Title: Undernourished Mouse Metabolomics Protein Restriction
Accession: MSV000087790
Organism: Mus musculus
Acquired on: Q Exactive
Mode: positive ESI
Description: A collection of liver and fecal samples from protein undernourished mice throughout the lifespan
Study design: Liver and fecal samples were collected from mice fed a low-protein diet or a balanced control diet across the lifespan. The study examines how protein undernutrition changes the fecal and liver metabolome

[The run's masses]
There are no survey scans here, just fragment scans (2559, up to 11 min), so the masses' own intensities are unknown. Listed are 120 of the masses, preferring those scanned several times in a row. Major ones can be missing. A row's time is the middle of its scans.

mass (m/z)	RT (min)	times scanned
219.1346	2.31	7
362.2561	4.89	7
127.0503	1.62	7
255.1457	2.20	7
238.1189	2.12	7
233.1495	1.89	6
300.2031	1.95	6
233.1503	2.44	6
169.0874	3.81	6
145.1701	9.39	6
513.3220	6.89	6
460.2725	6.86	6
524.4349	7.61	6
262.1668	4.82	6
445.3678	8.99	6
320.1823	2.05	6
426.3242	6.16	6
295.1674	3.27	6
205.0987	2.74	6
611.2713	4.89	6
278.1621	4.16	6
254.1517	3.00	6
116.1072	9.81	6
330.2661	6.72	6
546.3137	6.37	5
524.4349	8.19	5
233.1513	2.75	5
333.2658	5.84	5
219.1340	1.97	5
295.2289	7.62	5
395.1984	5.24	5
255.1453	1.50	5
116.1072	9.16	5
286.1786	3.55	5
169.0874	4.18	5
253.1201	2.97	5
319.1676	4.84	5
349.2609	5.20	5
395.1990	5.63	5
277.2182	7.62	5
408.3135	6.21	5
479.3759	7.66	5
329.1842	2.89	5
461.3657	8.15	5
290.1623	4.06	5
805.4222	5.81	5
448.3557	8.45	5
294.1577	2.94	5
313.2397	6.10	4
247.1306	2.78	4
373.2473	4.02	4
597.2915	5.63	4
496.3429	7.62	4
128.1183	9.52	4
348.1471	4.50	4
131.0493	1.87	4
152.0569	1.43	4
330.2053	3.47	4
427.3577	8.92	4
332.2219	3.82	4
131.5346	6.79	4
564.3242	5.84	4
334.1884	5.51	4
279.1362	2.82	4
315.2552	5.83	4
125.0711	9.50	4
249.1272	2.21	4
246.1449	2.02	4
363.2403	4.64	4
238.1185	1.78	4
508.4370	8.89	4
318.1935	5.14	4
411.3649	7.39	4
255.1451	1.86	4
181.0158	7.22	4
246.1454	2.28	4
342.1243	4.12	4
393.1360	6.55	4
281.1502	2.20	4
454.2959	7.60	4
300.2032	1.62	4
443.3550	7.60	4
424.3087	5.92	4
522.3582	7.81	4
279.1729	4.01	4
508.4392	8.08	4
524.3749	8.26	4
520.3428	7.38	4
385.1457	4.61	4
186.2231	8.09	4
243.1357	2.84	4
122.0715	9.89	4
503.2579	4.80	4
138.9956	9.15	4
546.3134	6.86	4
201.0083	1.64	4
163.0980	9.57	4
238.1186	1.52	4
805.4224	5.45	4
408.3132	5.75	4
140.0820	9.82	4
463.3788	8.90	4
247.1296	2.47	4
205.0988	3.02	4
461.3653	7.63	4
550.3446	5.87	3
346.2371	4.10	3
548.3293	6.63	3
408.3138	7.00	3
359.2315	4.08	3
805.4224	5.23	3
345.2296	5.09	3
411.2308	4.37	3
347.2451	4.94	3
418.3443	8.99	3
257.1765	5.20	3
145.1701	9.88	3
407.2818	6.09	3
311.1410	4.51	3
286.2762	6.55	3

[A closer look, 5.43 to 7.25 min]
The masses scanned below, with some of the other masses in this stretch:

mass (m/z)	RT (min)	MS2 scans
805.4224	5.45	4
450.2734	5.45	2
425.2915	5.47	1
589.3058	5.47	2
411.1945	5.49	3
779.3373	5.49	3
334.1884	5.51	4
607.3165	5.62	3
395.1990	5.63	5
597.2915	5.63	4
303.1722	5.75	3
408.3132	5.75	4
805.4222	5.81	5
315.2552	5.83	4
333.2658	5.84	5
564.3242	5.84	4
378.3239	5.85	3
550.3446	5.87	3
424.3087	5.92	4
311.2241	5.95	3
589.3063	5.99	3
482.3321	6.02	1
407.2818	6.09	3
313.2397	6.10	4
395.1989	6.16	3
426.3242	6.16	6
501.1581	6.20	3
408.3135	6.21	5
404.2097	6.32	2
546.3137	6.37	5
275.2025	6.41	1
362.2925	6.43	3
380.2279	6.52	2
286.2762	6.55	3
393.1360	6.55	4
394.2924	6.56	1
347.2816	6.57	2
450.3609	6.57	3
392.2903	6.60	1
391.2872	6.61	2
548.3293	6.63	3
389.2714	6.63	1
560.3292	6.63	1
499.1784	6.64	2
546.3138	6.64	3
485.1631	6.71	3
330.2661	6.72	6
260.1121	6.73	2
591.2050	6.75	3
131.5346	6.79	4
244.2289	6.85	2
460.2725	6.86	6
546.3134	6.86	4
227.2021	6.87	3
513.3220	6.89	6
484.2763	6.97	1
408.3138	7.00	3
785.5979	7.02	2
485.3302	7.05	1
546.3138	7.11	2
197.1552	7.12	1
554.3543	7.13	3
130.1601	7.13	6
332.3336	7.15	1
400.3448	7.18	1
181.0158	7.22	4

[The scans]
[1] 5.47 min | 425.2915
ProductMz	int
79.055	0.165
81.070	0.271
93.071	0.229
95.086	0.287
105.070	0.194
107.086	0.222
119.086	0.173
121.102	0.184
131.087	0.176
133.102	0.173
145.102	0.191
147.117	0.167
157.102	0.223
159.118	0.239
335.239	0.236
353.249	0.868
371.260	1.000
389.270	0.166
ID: Ion formula probably C24H41O6+. (p = 0.76).
Assigned peaks:
  79.055: C6H7+
  81.070: C6H9+
  93.071: C7H9+
  95.086: C7H11+
  105.070: C8H9+
  107.086: C8H11+
  119.086: C9H11+
  121.102: C9H13+
  131.087: C10H11+
  133.102: C10H13+
  145.102: C11H13+
  147.117: C11H15+
  157.102: C12H13+
  159.118: C12H15+
  335.239: C24H31O+
  353.249: C24H33O2+
  371.260: C24H35O3+ loss of 3 H2O
  389.270: C24H37O4+ loss of 2 H2O
Candidates for C24H40O6 [M+H]+, with the chance of each:
  CC(CCC(=O)O)C1CCC2C3C(O)C(O)C4CC(O)CCC4(C)C3CC(O)C12C, p=0.11
  2b-Hydroxycholate, CC(CCC(=O)O)C1CCC2C3C(O)CC4CC(O)C(O)CC4(C)C3CC(O)C12C, p=0.03
  1beta-Hydroxycholic acid, CC(CCC(=O)O)C1CCC2C3C(O)CC4CC(O)CC(O)C4(C)C3CC(O)C12C, p=0.03
  something else, p=0.83

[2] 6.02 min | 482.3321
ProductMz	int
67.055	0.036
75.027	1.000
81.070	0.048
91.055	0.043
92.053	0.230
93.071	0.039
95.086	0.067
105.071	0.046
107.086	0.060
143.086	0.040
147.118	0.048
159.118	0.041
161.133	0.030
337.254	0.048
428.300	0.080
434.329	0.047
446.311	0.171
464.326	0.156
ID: [M+H]+ of C27H47NO4S; a weak lead is CSCCNC(=O)CCC(C)C1CCC2C3C(O)C(O)C4CC(O)CCC4(C)C3CCC12C or something close to it. (p = 0.51). Likely class: Steroids and steroid derivatives. A better scan would help confirm this.
Assigned peaks:
  75.027: C3H7S+
  81.070: C6H9+
  91.055: C7H7+
  92.053: C3H10NS+
  95.086: C7H11+
  105.071: C8H9+
  107.086: C8H11+
  147.118: C11H15+
  159.118: C12H15+
  337.254: C24H33O+
  428.300: C27H42NOS+ loss of 3 H2O
  434.329: C26H44NO4+ loss of CH4S
  446.311: C27H44NO2S+ loss of 2 H2O
Candidates for C27H47NO4S [M+H]+, with the chance of each:
  CSCCNC(=O)CCC(C)C1CCC2C3C(O)C(O)C4CC(O)CCC4(C)C3CCC12C, p=0.37
  CSCCNC(=O)CCC(C)C1CCC2C3C(O)CC4CC(O)CCC4(C)C3CC(O)C12C, p=0.21
  something else, p=0.42

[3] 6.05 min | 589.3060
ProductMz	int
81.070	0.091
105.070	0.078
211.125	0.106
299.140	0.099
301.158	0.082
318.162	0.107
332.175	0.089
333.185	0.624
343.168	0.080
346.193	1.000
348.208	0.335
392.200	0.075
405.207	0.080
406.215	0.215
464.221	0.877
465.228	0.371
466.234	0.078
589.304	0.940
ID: Likely formula C33H40N4O6 ([M+H]+, ion C33H41N4O6+). (p = 0.84). Likely class: Tetrapyrroles and derivatives.
Assigned peaks:
  81.070: C6H9+
  105.070: C8H9+
  211.125: C14H15N2+
  299.140: C17H19N2O3+
  301.158: C17H21N2O3+
  318.162: C20H20N3O+
  343.168: C19H23N2O4+
  346.193: C22H24N3O+
  348.208: C22H26N3O+
  392.200: C23H26N3O3+
  406.215: C24H28N3O3+
  464.221: C26H30N3O5+
  465.228: C28H33O6+
  589.304: C33H41N4O6+ precursor
Candidates for C33H40N4O6 [M+H]+, with the chance of each:
  CC=C1C(=CC2=NC(=Cc3[nH]c(CC4NC(=O)C(CC)=C4C)c(C)c3CCC(=O)O)C(CCC(=O)O)=C2C)NC(=O)C1C (in silico), p=0.10
  something else, p=0.90

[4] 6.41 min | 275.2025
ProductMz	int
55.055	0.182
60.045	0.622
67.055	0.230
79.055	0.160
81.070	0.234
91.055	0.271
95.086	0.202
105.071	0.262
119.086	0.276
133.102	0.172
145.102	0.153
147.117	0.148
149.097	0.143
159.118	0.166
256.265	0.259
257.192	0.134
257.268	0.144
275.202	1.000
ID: Composition C18H27O2+; not identified further. (p = 1.00). Likely class: Fatty Acyls.
Assigned peaks:
  55.055: C4H7+
  67.055: C5H7+
  79.055: C6H7+
  81.070: C6H9+
  91.055: C7H7+
  95.086: C7H11+
  105.071: C8H9+
  119.086: C9H11+
  133.102: C10H13+
  145.102: C11H13+
  147.117: C11H15+
  149.097: C10H13O+
  159.118: C12H15+
  257.192: C18H25O+ loss of H2O
  275.202: C18H27O2+ precursor

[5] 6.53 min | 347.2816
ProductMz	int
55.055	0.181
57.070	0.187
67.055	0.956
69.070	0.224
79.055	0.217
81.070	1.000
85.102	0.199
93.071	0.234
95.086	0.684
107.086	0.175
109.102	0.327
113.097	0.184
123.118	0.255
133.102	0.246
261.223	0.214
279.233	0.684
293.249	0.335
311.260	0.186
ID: Likely formula C19H38O5 ([M+H]+, ion C19H39O5+). (p = 0.98). Likely class: Fatty Acyls.
Assigned peaks:
  55.055: C4H7+
  57.070: C4H9+
  67.055: C5H7+
  69.070: C5H9+
  79.055: C6H7+
  81.070: C6H9+
  85.102: C6H13+
  93.071: C7H9+
  95.086: C7H11+
  107.086: C8H11+
  109.102: C8H13+
  113.097: C7H13O+
  123.118: C9H15+
  133.102: C10H13+
  261.223: C18H29O+
  279.233: C18H31O2+
  293.249: C19H33O2+ loss of 3 H2O
  311.260: C19H35O3+ loss of 2 H2O

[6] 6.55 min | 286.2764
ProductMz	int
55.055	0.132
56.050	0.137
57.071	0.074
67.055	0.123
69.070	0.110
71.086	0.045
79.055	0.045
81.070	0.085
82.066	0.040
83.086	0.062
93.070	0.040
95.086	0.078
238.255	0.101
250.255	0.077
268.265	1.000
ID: Likely formula C17H35NO2 ([M+H]+, ion C17H36NO2+). (p = 0.95). Likely class: Organooxygen compounds.
Assigned peaks:
  55.055: C4H7+
  56.050: C3H6N+
  57.071: C4H9+
  67.055: C5H7+
  69.070: C5H9+
  71.086: C5H11+
  79.055: C6H7+
  81.070: C6H9+
  83.086: C6H11+
  95.086: C7H11+
  238.255: C16H32N+ loss of CH4O2
  250.255: C17H32N+ loss of 2 H2O
  268.265: C17H34NO+ loss of H2O

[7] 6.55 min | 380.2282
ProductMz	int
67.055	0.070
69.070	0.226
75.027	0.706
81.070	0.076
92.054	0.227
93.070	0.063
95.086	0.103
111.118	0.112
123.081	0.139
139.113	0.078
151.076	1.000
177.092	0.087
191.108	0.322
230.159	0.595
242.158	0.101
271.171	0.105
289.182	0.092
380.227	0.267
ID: Likely formula C21H33NO3S ([M+H]+, ion C21H34NO3S+). (p = 0.97). Likely class: Benzopyrans.
Assigned peaks:
  67.055: C5H7+
  69.070: C5H9+
  75.027: C3H7S+
  81.070: C6H9+
  92.054: C3H10NS+
  93.070: C7H9+
  95.086: C7H11+
  111.118: C8H15+
  123.081: C8H11O+
  139.113: C9H15O+
  151.076: C9H11O2+
  177.092: C11H13O2+
  191.108: C12H15O2+
  230.159: C12H24NOS+
  242.158: C13H24NOS+
  271.171: C18H23O2+
  289.182: C18H25O3+ loss of C3H9NS
  380.227: C21H34NO3S+ precursor
Candidates for C21H33NO3S [M+H]+, with the chance of each:
  CSCCNC(=O)C(C)CCCC1(C)CCc2cc(O)c(C)c(C)c2O1 (in silico), p=0.21
  something else, p=0.79

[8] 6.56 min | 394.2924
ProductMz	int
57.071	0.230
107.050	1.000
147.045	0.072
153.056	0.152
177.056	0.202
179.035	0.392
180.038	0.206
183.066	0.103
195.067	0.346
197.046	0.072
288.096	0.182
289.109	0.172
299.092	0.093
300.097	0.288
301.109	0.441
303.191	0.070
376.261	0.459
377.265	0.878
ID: Ion formula probably C21H37N4O3+. The selected precursor is its M+1 isotope peak.

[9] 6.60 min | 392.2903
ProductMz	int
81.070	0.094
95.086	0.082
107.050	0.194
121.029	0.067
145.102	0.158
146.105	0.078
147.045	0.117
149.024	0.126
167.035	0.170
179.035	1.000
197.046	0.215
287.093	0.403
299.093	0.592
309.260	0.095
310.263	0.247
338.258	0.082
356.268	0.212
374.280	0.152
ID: Composition C24H39O4+; not identified further. The selected precursor is its M+1 isotope peak.

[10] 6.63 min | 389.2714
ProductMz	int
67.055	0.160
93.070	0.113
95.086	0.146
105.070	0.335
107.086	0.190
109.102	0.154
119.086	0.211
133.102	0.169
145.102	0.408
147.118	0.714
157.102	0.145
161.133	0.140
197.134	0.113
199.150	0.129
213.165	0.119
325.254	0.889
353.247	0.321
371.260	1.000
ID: Level 3: related to the [M+H-H2O]+ ion of Deoxycholic acid, CC(CCC(=O)O)C1CCC2C3CCC4CC(O)CCC4(C)C3CC(O)C12C, with +O -H2 (+13.9793 Da). Ion formula C24H37O4+. Probably CH2 oxidized to a carbonyl; the site is not known. Treat the relationship as a lead only.
Assigned peaks:
  67.055: C5H7+
  93.070: C7H9+
  95.086: C7H11+
  105.070: C8H9+
  107.086: C8H11+
  109.102: C8H13+
  119.086: C9H11+
  133.102: C10H13+
  145.102: C11H13+
  147.118: C11H15+
  157.102: C12H13+
  161.133: C12H17+
  325.254: C23H33O+ loss of CH2O2 + H2O
  371.260: C24H35O3+ loss of H2O

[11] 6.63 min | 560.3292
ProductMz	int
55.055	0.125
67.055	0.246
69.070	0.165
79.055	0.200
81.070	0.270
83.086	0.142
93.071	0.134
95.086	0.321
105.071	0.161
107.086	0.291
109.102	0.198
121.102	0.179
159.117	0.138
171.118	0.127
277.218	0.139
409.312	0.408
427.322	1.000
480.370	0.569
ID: Mass differences fit SO3 to 480.370. Low-mass fragments fit 171.118 C13H15+, 159.117 C12H15+, 121.102 C9H13+, 109.102 C8H13+, 107.086 C8H11+, 105.071 C8H9+, 95.086 C7H11+, 93.071 C7H9+, 83.086 C6H11+, 81.070 C6H9+, 79.055 C6H7+, 69.070 C5H9+, 67.055 C5H7+, 55.055 C4H7+. Formula candidates: C28H52NO6P2+ 0.21. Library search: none.

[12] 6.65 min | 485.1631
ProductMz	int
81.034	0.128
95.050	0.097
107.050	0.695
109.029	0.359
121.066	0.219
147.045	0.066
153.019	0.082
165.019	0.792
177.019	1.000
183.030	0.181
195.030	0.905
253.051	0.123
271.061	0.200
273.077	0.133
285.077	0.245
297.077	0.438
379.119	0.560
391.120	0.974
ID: Likely formula C29H24O7 ([M+H]+, ion C29H25O7+). (p = 0.98). Likely class: Diarylheptanoids.
Assigned peaks:
  81.034: C5H5O+
  95.050: C6H7O+
  107.050: C7H7O+
  109.029: C6H5O2+
  121.066: C8H9O+
  147.045: C9H7O2+
  153.019: C7H5O4+
  165.019: C8H5O4+
  177.019: C9H5O4+
  183.030: C8H7O5+
  195.030: C9H7O5+
  253.051: C15H9O4+
  271.061: C15H11O5+
  273.077: C15H13O5+
  285.077: C16H13O5+
  297.077: C17H13O5+
  379.119: C22H19O6+
  391.120: C23H19O6+ loss of C6H6O

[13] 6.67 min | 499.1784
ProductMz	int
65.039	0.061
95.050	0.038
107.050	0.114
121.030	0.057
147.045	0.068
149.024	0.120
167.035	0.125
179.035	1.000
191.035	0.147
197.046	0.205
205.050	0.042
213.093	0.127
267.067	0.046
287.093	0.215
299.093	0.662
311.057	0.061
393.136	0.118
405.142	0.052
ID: Likely formula C30H26O7 ([M+H]+, ion C30H27O7+). (p = 0.97). Likely class: Diarylheptanoids.
Assigned peaks:
  65.039: C5H5+
  107.050: C7H7O+
  121.030: C7H5O2+
  147.045: C9H7O2+
  149.024: C8H5O3+
  167.035: C8H7O4+
  179.035: C9H7O4+
  191.035: C10H7O4+
  197.046: C9H9O5+
  205.050: C11H9O4+
  213.093: C14H13O2+
  267.067: C16H11O4+
  287.093: C16H15O5+
  299.093: C17H15O5+
  311.057: C17H11O6+
  393.136: C23H21O6+
Candidates for C30H26O7 [M+H]+, with the chance of each:
  COc1c(Cc2ccccc2O)c(O)c2c(c1Cc1ccccc1O)OC(c1ccc(O)cc1)CC2=O (in silico), p=0.04
  COc1c(Cc2ccccc2O)c(O)c(Cc2ccccc2O)c(O)c1C(=O)C=Cc1cccc(O)c1 (in silico), p=0.03
  COc1c(Cc2ccccc2O)c(O)c(Cc2ccccc2O)c2c1C(=O)CC(c1ccc(O)cc1)O2 (in silico), p=0.03
  something else, p=0.90

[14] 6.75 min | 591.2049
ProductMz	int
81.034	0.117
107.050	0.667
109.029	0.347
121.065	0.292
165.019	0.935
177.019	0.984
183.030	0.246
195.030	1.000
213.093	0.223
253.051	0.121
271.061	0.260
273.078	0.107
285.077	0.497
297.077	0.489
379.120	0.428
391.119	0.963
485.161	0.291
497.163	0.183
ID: Likely formula C36H30O8 ([M+H]+, ion C36H31O8+). (p = 0.97). Likely class: Diarylheptanoids.
Assigned peaks:
  81.034: C5H5O+
  107.050: C7H7O+
  109.029: C6H5O2+
  121.065: C8H9O+
  165.019: C8H5O4+
  177.019: C9H5O4+
  183.030: C8H7O5+
  195.030: C9H7O5+
  213.093: C14H13O2+
  253.051: C15H9O4+
  271.061: C15H11O5+
  273.078: C15H13O5+
  285.077: C16H13O5+
  297.077: C17H13O5+
  379.120: C22H19O6+
  391.119: C23H19O6+
  485.161: C29H25O7+
  497.163: C30H25O7+ loss of C6H6O

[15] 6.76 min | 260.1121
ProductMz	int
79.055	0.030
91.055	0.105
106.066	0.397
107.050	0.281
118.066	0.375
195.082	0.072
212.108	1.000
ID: Likely formula C15H17NOS ([M+H]+, ion C15H18NOS+). (p = 0.99).
Assigned peaks:
  91.055: C7H7+
  106.066: C7H8N+
  107.050: C7H7O+
  118.066: C8H8N+
  195.082: C14H11O+
  212.108: C14H14NO+ loss of CH4S
Candidates for C15H17NOS [M+H]+, with the chance of each:
  CSCc1ccccc1NCc1ccccc1O (in silico), p=0.20
  something else, p=0.80

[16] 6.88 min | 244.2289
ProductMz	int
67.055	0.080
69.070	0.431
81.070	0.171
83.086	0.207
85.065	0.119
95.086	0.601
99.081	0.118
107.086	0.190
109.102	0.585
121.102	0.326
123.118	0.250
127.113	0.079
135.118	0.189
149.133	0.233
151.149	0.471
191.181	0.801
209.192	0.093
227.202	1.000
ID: Composition C14H30NO2+; not identified further. (p = 1.00).
Assigned peaks:
  67.055: C5H7+
  69.070: C5H9+
  81.070: C6H9+
  83.086: C6H11+
  85.065: C5H9O+
  95.086: C7H11+
  99.081: C6H11O+
  107.086: C8H11+
  109.102: C8H13+
  121.102: C9H13+
  123.118: C9H15+
  127.113: C8H15O+
  149.133: C11H17+
  151.149: C11H19+
  191.181: C14H23+ loss of 2 H2O + NH3
  209.192: C14H25O+ loss of H2O + NH3
  227.202: C14H27O2+ loss of NH3

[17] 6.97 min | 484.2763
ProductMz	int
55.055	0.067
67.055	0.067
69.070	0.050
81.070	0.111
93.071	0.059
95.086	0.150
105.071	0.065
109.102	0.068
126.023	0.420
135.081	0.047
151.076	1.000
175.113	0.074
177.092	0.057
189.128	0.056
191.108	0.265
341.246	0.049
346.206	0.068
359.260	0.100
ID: Likely formula C25H41NO6S ([M+H]+, ion C25H42NO6S+). (p = 0.96). Likely class: Prenol lipids.
Assigned peaks:
  55.055: C4H7+
  67.055: C5H7+
  69.070: C5H9+
  81.070: C6H9+
  93.071: C7H9+
  95.086: C7H11+
  105.071: C8H9+
  109.102: C8H13+
  126.023: C2H8NO3S+
  135.081: C9H11O+
  151.076: C9H11O2+
  175.113: C12H15O+
  177.092: C11H13O2+
  189.128: C13H17O+
  191.108: C12H15O2+
  346.206: C17H32NO4S+
  359.260: C23H35O3+
Candidates for C25H41NO6S [M+H]+, with the chance of each:
  Cc1c(O)cc2c(c1C)OC(C)(CCCC(C)CCCC(C)C(=O)NCCS(=O)(=O)O)CC2 (in silico), p=0.20
  something else, p=0.80

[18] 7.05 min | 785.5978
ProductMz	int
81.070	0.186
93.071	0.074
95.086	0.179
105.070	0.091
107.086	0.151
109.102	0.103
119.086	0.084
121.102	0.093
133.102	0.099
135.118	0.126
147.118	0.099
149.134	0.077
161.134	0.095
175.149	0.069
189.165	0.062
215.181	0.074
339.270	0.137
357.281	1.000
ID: Composition C48H81O8+; not identified further. (p = 1.00). Likely class: Steroids and steroid derivatives.
Assigned peaks:
  81.070: C6H9+
  93.071: C7H9+
  95.086: C7H11+
  105.070: C8H9+
  107.086: C8H11+
  109.102: C8H13+
  119.086: C9H11+
  121.102: C9H13+
  133.102: C10H13+
  135.118: C10H15+
  147.118: C11H15+
  149.134: C11H17+
  161.134: C12H17+
  175.149: C13H19+
  189.165: C14H21+
  215.181: C16H23+
  339.270: C24H35O+
  357.281: C24H37O2+

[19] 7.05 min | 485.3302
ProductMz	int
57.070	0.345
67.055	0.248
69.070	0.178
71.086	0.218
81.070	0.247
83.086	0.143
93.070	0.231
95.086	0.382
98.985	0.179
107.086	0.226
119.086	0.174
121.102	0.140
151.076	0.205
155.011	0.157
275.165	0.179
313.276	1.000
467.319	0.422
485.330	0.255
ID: The ion is best explained as C30H45O5+.
Assigned peaks:
  57.070: C4H9+
  67.055: C5H7+
  69.070: C5H9+
  71.086: C5H11+
  81.070: C6H9+
  83.086: C6H11+
  93.070: C7H9+
  95.086: C7H11+
  107.086: C8H11+
  119.086: C9H11+
  121.102: C9H13+
  151.076: C9H11O2+
  275.165: C17H23O3+
  313.276: C19H37O3+
  467.319: C30H43O4+ loss of H2O
  485.330: C30H45O5+ precursor

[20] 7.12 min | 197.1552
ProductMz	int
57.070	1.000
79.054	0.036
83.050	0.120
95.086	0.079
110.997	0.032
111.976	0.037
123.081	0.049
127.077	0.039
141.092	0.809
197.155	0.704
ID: Composition C12H21O2+; not identified further. (p = 1.00).
Assigned peaks:
  57.070: C4H9+
  83.050: C5H7O+
  95.086: C7H11+
  123.081: C8H11O+ loss of C4H10O
  141.092: C8H13O2+ loss of C4H8
  197.155: C12H21O2+ precursor

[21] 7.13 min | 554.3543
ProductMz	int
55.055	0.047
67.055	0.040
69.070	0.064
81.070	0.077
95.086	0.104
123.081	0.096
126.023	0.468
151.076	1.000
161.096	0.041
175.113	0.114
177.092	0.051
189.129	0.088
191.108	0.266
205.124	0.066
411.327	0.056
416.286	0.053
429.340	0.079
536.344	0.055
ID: Likely formula C30H51NO6S ([M+H]+, ion C30H52NO6S+). (p = 0.96). Likely class: Prenol lipids.
Assigned peaks:
  55.055: C4H7+
  67.055: C5H7+
  69.070: C5H9+
  81.070: C6H9+
  95.086: C7H11+
  123.081: C8H11O+
  126.023: C2H8NO3S+
  151.076: C9H11O2+
  161.096: C11H13O+
  175.113: C12H15O+
  177.092: C11H13O2+
  189.129: C13H17O+
  191.108: C12H15O2+
  205.124: C13H17O2+
  411.327: C28H43O2+
  416.286: C22H42NO4S+
  429.340: C28H45O3+
  536.344: C30H50NO5S+ loss of H2O
Candidates for C30H51NO6S [M+H]+, with the chance of each:
  Cc1c(O)cc2c(c1C)OC(C)(CCCC(C)CCCC(C)CCCC(C)C(=O)NCCS(=O)(=O)O)CC2 (in silico), p=0.20
  something else, p=0.80

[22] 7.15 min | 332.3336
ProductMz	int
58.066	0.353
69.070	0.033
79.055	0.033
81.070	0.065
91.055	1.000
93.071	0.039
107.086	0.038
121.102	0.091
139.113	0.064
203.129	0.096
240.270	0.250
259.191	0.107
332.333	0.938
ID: Benzyl-dimethyl-tetradecylammonium, CCCCCCCCCCCCCC[N+](C)(C)Cc1ccccc1 or a close isomer (C23H42N, [M]+). (p = 0.98). Likely class: Benzene and substituted derivatives.
Assigned peaks:
  58.066: C3H8N+
  81.070: C6H9+
  91.055: C7H7+
  121.102: C9H13+
  240.270: C16H34N+ loss of C7H8
  332.333: C23H42N+ precursor

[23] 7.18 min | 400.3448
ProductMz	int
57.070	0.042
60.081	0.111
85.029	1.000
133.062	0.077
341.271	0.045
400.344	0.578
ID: Composition C23H46NO4+; not identified further. (p = 1.00). Likely class: Fatty Acyls.
Assigned peaks:
  57.070: C4H9+
  60.081: C3H10N+
  85.029: C4H5O2+
  341.271: C20H37O4+ loss of C3H9N
  400.344: C23H46NO4+ precursor

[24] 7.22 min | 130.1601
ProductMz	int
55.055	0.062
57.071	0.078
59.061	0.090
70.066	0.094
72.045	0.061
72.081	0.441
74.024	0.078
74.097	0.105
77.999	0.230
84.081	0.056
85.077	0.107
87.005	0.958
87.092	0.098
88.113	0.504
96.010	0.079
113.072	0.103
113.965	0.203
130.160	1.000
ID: Composition C8H20N+; not identified further.

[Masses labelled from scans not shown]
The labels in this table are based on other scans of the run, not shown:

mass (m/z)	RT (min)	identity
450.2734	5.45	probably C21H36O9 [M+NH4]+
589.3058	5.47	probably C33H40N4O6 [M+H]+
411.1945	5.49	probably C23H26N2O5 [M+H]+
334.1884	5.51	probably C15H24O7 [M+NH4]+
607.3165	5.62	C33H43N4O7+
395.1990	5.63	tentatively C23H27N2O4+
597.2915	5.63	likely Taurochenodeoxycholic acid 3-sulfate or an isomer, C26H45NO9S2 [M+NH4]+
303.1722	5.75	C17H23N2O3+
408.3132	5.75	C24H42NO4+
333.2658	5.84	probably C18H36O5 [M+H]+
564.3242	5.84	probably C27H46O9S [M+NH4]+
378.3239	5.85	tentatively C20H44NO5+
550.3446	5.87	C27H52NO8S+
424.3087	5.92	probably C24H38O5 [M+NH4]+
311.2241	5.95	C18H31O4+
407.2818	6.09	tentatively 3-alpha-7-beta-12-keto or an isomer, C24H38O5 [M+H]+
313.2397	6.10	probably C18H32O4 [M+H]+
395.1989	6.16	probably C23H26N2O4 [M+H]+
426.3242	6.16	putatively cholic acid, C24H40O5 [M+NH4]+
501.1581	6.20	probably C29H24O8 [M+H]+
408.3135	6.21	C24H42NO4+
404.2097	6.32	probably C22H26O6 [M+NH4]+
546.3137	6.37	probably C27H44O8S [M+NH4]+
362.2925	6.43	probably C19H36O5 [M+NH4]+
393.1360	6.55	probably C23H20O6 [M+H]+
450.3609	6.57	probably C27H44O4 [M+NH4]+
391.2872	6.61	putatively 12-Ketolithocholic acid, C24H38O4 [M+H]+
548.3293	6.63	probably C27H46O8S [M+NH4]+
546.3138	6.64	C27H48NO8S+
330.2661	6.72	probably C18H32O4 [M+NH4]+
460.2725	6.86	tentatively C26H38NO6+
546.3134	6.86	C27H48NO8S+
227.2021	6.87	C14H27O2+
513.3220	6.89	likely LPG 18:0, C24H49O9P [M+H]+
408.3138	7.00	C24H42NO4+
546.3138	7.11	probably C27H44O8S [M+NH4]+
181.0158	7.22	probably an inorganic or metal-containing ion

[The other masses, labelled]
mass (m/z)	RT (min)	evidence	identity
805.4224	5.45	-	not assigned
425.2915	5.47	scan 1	tentatively C24H41O6+
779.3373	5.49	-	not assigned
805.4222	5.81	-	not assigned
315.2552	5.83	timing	probably [M+H-H2O]+ of the molecule that gives 333.2658 (C18H36O5)
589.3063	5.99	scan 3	probably C33H40N4O6 [M+H]+
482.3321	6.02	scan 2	tentatively CSCCNC(=O)CCC(C)C1CCC2C3C(O)C(O)C4CC(O)CCC4(C)C3CCC12C or an isomer, C27H47NO4S [M+H]+
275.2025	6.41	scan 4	C18H27O2+
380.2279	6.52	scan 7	probably C21H33NO3S [M+H]+
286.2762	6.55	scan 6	probably C17H35NO2 [M+H]+
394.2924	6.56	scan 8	perhaps an isotope peak of C21H37N4O3+
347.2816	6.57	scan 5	probably C19H38O5 [M+H]+
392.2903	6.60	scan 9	perhaps an isotope peak of C24H39O4+
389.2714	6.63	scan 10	C24H37O4+
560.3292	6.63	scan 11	not assigned
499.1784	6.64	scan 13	probably C30H26O7 [M+H]+
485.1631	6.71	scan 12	probably C29H24O7 [M+H]+
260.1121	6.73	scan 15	probably C15H17NOS [M+H]+
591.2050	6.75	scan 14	probably C36H30O8 [M+H]+
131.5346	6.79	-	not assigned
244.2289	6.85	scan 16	C14H30NO2+
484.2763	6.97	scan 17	probably C25H41NO6S [M+H]+
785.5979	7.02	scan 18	C48H81O8+
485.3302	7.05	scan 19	C30H45O5+
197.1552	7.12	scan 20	C12H21O2+
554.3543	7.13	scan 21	probably C30H51NO6S [M+H]+
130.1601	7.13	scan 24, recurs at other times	probably C8H20N+ (perhaps background, or a peak's tail)
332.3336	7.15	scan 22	Benzyl-dimethyl-tetradecylammonium or an isomer, C23H42N [M]+, usually a lab contaminant
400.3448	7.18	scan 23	C23H46NO4+

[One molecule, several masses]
- At 5.84 min, 2 masses probably come from one molecule, C18H36O5: 333.2658 [M+H]+ and 315.2552 [M+H-H2O]+.